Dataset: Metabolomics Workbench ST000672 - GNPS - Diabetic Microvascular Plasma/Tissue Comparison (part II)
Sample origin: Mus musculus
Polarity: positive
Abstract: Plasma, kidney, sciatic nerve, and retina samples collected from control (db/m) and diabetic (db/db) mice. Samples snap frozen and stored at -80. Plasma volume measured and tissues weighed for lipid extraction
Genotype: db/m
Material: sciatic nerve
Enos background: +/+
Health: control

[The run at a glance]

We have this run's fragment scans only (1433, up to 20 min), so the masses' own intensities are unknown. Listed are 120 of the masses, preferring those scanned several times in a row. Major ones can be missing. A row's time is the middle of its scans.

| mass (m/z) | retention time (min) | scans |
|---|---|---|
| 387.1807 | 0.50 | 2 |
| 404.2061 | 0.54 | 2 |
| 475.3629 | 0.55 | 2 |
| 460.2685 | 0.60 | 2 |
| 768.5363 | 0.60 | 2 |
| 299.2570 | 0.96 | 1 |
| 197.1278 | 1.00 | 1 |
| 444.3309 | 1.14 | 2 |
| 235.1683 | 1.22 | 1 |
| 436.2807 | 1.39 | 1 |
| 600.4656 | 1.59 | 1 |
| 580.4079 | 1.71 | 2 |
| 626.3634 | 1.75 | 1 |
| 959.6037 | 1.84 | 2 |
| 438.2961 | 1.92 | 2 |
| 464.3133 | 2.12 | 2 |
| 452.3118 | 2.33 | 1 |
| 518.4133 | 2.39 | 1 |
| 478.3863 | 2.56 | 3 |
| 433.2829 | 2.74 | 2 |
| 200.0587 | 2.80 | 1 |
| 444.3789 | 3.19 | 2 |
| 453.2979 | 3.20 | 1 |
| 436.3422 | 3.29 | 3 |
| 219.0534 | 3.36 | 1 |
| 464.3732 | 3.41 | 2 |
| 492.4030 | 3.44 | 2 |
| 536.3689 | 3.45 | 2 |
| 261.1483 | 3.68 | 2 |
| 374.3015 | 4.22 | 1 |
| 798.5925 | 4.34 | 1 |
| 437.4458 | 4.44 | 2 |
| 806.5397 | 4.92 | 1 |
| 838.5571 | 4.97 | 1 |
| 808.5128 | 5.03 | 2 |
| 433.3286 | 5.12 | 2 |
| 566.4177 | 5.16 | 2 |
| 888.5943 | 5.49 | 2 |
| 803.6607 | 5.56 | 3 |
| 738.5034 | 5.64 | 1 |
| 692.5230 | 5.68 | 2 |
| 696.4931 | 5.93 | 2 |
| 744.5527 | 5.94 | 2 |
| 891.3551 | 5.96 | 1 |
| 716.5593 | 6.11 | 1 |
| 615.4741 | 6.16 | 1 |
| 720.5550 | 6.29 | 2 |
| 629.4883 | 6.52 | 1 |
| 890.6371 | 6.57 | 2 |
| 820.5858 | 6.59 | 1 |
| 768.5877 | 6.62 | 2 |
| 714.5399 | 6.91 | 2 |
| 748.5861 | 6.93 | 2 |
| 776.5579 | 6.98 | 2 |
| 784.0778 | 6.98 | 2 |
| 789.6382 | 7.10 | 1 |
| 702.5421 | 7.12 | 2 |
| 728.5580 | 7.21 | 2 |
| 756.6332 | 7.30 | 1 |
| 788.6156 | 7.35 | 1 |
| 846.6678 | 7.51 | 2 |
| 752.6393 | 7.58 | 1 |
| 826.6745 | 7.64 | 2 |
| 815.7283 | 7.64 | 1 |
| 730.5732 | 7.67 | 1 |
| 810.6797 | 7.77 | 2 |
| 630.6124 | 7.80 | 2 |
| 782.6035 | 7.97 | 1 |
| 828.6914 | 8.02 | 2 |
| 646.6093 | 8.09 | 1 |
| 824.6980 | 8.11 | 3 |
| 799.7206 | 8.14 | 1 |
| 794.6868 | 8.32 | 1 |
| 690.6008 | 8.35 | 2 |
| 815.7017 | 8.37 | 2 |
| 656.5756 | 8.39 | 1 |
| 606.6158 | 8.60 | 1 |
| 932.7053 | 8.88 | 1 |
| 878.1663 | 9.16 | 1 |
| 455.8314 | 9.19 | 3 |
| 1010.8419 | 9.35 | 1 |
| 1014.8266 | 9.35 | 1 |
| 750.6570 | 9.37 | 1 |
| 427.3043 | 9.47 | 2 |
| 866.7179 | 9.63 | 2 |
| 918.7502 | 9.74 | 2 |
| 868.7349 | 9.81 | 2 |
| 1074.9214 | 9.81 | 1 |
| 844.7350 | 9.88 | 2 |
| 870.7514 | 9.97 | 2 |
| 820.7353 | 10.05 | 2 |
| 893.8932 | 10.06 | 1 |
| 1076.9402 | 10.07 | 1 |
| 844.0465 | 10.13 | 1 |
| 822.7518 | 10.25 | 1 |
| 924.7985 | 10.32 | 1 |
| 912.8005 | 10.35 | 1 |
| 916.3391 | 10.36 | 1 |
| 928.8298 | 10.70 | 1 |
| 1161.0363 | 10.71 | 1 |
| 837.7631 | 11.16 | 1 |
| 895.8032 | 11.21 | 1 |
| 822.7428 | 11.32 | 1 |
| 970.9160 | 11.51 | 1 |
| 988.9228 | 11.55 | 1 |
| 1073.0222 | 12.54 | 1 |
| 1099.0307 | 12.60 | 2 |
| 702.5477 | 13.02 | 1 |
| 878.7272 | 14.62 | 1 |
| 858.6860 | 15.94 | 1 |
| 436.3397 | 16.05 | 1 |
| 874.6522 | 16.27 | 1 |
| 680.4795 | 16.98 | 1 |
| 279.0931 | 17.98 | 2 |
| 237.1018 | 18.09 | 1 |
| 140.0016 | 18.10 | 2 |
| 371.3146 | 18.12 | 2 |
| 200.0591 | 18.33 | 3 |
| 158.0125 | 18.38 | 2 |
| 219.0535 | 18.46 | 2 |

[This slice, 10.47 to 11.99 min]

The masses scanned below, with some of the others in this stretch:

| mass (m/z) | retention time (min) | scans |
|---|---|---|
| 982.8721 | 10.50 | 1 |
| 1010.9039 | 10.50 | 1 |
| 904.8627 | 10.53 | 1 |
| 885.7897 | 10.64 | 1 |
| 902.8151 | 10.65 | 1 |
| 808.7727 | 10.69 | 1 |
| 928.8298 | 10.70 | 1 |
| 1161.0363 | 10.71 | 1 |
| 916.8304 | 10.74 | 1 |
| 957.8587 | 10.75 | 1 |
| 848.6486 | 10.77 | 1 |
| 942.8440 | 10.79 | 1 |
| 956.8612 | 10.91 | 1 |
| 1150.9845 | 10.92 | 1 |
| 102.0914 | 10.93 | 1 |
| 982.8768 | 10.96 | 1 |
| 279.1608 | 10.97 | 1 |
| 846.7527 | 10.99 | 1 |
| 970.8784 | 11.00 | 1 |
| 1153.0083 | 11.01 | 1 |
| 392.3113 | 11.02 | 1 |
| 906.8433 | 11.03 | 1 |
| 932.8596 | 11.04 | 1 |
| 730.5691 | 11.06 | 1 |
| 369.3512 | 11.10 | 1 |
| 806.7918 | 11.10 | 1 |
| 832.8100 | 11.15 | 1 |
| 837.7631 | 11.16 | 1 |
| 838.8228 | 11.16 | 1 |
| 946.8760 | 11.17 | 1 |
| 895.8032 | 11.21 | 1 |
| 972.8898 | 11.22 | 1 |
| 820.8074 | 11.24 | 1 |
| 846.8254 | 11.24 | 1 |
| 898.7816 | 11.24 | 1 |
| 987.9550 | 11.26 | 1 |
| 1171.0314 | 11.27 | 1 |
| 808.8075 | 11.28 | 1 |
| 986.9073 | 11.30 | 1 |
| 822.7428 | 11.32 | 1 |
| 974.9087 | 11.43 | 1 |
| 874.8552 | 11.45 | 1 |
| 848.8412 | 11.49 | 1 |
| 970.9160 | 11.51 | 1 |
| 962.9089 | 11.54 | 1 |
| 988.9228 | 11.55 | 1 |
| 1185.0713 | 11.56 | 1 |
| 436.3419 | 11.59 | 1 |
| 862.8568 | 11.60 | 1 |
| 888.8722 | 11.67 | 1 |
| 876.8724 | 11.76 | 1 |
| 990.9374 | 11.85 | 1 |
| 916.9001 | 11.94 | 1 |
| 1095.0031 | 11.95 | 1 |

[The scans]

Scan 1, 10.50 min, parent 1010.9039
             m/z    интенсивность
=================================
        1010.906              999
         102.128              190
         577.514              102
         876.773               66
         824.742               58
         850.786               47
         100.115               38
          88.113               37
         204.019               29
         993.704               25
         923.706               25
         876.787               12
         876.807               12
Tentative composition C65H120NO6+. This scan alone may not settle the call.

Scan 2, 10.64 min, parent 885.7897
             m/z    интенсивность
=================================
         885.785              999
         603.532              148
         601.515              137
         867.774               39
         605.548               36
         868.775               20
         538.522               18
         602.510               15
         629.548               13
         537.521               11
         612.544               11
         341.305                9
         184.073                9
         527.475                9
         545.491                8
Tentative composition C57H105O6+.
Peak assignments:
341.305 C21H41O3+
537.521 C35H69O3+
545.491 C36H65O3+
601.515 C39H69O4+
603.532 C39H71O4+
605.548 C39H73O4+
629.548 C41H73O4+
885.785 C57H105O6+ (precursor)

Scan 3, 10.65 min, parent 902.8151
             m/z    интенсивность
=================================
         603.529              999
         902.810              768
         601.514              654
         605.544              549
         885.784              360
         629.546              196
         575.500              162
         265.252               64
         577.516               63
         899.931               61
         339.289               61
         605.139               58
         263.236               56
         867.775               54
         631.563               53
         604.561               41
triacylglycerol; TG 54:3; C57H104O6; [M+NH4]+.
Peak assignments:
263.236 C18H31O+
265.252 C18H33O+
339.289 C21H39O3+
575.500 C37H67O4+
577.516 C37H69O4+
629.546 C41H73O4+
631.563 C41H75O4+
867.775 C57H103O5+ loss of H2O + NH3
902.810 C57H108NO6+ (precursor)

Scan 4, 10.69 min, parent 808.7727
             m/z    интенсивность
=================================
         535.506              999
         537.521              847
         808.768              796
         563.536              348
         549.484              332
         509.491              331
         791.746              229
Ion C51H102NO5+; neutral C51H98O5, RDBE 3; structure open.
Peak assignments:
509.491 C33H65O3+
535.506 C35H67O3+
537.521 C35H69O3+
563.536 C37H71O3+
791.746 C51H99O5+ loss of NH3
808.768 C51H102NO5+ (precursor)

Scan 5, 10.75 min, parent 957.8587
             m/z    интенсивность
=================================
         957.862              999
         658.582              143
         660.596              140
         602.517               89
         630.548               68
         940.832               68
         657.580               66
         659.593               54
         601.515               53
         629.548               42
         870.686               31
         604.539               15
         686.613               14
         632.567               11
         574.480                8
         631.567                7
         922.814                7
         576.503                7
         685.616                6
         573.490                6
The ion is C60H113N2O6+. Another ion of the same compound would help confirm this.
Peak assignments:
573.490 C37H65O4+
574.480 C36H64NO4+
601.515 C34H69N2O6+
602.517 C38H68NO4+
630.548 C40H72NO4+
631.567 C41H75O4+
659.593 C38H79N2O6+
660.596 C42H78NO4+
685.616 C45H81O4+
940.832 C60H110NO6+ loss of NH3
957.862 C60H113N2O6+ (precursor)

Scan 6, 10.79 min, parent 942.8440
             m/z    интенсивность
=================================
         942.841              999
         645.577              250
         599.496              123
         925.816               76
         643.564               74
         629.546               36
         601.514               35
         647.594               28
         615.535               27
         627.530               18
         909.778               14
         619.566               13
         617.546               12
Level 3: TG 57:4 | C60H108O6 | [M+NH4]+.
Peak assignments:
615.535 C40H71O4+
617.546 C40H73O4+
619.566 C40H75O4+
643.564 C42H75O4+
647.594 C42H79O4+
925.816 C60H109O6+ loss of NH3
942.841 C60H112NO6+ (precursor)

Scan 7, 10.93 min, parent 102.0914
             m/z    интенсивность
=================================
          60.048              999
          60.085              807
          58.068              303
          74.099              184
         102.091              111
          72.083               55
Tentative composition C5H12NO+. Some main peaks are unassigned, so the spectrum may be mixed.

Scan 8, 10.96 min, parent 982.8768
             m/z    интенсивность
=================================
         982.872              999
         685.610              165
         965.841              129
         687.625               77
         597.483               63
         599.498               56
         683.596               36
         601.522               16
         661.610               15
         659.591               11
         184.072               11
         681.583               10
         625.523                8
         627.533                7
The ion is C63H116NO6+. Likely class: Glycerolipids.
Peak assignments:
601.522 C39H69O4+
627.533 C41H71O4+
661.610 C43H81O4+
681.583 C45H77O4+
683.596 C45H79O4+
685.610 C45H81O4+
687.625 C45H83O4+
982.872 C63H116NO6+ (precursor)

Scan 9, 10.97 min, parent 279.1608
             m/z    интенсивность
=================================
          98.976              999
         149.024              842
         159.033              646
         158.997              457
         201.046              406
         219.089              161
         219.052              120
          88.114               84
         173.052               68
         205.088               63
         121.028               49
Likely calcium adduct ion: CaC10H27N2O4+.

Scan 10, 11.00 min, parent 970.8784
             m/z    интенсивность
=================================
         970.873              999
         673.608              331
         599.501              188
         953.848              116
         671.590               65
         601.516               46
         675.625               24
triacylglycerol; TG 59:4; C62H112O6; [M+NH4]+.
Peak assignments:
599.501 C39H67O4+
601.516 C39H69O4+
673.608 C44H81O4+
675.625 C44H83O4+
953.848 C62H113O6+ loss of NH3
970.873 C62H116NO6+ (precursor)

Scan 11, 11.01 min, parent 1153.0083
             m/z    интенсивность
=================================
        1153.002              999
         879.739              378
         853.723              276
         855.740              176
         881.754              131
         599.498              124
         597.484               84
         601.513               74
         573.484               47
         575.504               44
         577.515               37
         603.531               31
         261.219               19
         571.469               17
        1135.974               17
Ion C73H134NO8+, likely [M+NH4]+ of C73H130O8; structure open. Likely class: Glycerolipids.
Peak assignments:
853.723 C55H97O6+
855.740 C55H99O6+
879.739 C57H99O6+
881.754 C57H101O6+
1153.002 C73H134NO8+ (precursor)

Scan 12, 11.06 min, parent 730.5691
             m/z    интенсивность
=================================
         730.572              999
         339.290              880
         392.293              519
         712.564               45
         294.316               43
The ion is C41H81NO7P+. Likely class: Glycerophospholipids.
Peak assignments:
294.316 C20H40N+
339.290 C21H39O3+
712.564 C41H79NO6P+ loss of H2O
730.572 C41H81NO7P+ (precursor)

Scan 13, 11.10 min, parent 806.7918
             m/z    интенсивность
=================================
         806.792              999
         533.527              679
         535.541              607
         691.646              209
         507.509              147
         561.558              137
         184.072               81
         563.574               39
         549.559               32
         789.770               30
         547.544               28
Tentative composition C52H104NO4+.

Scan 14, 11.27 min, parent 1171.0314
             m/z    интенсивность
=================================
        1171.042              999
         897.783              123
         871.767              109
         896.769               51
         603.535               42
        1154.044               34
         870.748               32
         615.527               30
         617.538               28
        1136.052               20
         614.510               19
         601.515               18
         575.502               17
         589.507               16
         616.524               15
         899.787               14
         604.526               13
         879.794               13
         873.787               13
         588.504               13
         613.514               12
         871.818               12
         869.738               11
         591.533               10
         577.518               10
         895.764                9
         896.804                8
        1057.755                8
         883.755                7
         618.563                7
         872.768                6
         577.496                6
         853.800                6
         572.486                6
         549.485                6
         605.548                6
Tentative composition C77H136NO6+.
Peak assignments:
853.800 C57H105O4+
869.738 C59H97O4+
870.748 C59H98O4+•
871.767 C55H101NO6+•
873.787 C56H105O6+
879.794 C62H103O2+
883.755 C60H99O4+
896.769 C57H102NO6+
896.804 C58H106NO5+
897.783 C57H103NO6+•
1171.042 C77H136NO6+ (precursor)

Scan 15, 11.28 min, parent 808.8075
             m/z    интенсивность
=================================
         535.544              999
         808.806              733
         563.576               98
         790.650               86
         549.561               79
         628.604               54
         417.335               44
Ion C52H106NO4+, likely [M+NH4]+ of C52H102O4; structure open. Likely class: Fatty Acyls.
Peak assignments:
535.544 C36H71O2+
549.561 C37H73O2+
563.576 C38H75O2+
808.806 C52H106NO4+ (precursor)
Ranked candidates for C52H102O4 [M+NH4]+:
2-hexadecanoyloxyicosyl hexadecanoate, CCCCCCCCCCCCCCCCCCC(COC(=O)CCCCCCCCCCCCCCC)OC(=O)CCCCCCCCCCCCCCC 14%
CCCCCCCCCCCCCCCCCCOC(=O)CCCCCCCCCCC(CCCCCC)OC(=O)CCCCCCCCCCCCCCC (in silico) 3%
none of these 83%

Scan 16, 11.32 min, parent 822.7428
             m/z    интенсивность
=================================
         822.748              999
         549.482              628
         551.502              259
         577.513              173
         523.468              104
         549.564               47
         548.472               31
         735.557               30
Tentative composition C51H98NO6+. What was isolated is the M+2 isotope of that ion.

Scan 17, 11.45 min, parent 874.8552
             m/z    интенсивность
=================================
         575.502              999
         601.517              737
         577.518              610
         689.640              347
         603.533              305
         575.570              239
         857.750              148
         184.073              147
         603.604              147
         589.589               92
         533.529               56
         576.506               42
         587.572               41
Tentative composition C57H112NO4+. Another ion of the same compound would help confirm this.

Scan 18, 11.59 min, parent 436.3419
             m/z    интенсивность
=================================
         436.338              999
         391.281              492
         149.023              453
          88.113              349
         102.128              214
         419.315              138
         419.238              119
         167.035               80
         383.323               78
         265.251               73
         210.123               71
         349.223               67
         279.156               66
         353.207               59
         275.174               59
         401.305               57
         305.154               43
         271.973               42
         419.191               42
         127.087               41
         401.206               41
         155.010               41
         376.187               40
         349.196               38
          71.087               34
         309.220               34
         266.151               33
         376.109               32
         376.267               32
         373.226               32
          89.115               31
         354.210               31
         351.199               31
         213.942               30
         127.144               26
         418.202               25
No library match. No formula scored well. Losses from the precursor: NH3 to 419.315, H2O + NH3 to 401.305. Low-mass fragments fit 127.087 C6H11N2O+, 102.128 C6H16N+, 88.113 C5H14N+, 71.087 C5H11+.

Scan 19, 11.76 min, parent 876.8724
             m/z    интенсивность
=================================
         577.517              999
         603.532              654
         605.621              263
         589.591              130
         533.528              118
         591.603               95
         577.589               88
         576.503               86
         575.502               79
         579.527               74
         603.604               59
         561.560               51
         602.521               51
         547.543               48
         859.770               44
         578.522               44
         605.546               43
Tentative composition C57H114NO4+. Another ion of the same compound would help confirm this.

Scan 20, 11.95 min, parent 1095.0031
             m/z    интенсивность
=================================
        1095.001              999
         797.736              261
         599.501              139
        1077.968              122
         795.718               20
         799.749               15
Tentative composition C71H132NO6+.

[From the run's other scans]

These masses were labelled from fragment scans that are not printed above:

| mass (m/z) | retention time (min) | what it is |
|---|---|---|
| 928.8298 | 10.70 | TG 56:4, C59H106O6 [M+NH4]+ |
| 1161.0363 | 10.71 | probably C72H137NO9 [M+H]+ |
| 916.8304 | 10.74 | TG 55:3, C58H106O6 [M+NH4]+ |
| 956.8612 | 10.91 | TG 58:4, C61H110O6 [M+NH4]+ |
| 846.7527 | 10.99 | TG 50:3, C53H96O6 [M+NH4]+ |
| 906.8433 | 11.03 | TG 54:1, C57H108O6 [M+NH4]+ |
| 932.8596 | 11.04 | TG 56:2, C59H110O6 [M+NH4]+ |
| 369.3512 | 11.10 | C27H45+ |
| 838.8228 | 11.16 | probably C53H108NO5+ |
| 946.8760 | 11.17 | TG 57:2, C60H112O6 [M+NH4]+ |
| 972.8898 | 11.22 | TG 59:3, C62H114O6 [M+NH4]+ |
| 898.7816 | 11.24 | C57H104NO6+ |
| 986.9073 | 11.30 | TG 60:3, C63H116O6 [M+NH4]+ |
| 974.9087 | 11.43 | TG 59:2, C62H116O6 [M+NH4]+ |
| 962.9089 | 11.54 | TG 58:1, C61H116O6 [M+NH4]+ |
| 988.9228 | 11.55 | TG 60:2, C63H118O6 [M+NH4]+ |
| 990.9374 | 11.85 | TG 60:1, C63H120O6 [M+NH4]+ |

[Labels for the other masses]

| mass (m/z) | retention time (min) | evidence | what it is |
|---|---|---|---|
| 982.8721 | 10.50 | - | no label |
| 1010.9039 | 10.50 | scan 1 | tentatively C65H120NO6+ |
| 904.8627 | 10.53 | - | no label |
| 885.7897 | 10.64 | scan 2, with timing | probably [M+H]+ of the molecule that gives 902.8151 (TG 54:3) |
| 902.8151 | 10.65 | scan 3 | TG 54:3, C57H104O6 [M+NH4]+ |
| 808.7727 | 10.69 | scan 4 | C51H102NO5+ |
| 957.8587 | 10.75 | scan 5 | probably C60H113N2O6+ |
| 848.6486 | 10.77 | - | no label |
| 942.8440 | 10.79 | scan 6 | TG 57:4, C60H108O6 [M+NH4]+ |
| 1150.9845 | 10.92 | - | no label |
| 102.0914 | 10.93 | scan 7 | tentatively C5H12NO+ (the spectrum may be mixed) |
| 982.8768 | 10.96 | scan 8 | C63H116NO6+ |
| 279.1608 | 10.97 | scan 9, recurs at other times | probably a calcium adduct ion (perhaps background, or a peak's tail) |
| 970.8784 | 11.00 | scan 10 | TG 59:4, C62H112O6 [M+NH4]+ |
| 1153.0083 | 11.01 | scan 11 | probably C73H130O8 [M+NH4]+ |
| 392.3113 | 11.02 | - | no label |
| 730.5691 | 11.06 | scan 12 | C41H81NO7P+ |
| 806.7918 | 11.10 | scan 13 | tentatively C52H104NO4+ |
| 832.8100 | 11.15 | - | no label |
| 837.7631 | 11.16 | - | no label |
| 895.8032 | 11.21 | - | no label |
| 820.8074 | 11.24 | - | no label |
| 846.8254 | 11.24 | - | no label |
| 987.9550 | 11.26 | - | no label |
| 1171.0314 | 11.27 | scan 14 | tentatively C77H136NO6+ |
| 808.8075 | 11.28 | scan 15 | probably C52H102O4 [M+NH4]+ |
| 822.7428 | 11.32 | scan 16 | perhaps an isotope peak of C51H98NO6+ |
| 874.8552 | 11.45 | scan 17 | tentatively C57H112NO4+ |
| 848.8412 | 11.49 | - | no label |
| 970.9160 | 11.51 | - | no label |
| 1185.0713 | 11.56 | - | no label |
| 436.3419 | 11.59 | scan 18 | no label |
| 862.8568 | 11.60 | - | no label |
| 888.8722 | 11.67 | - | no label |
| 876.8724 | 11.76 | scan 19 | tentatively C57H114NO4+ |
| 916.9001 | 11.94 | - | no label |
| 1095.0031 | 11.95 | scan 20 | tentatively C71H132NO6+ |

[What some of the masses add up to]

- At 10.65 min, 2 masses probably come from one molecule, TG 54:3 (C57H104O6): 902.8151 [M+NH4]+ and 885.7897 [M+H]+.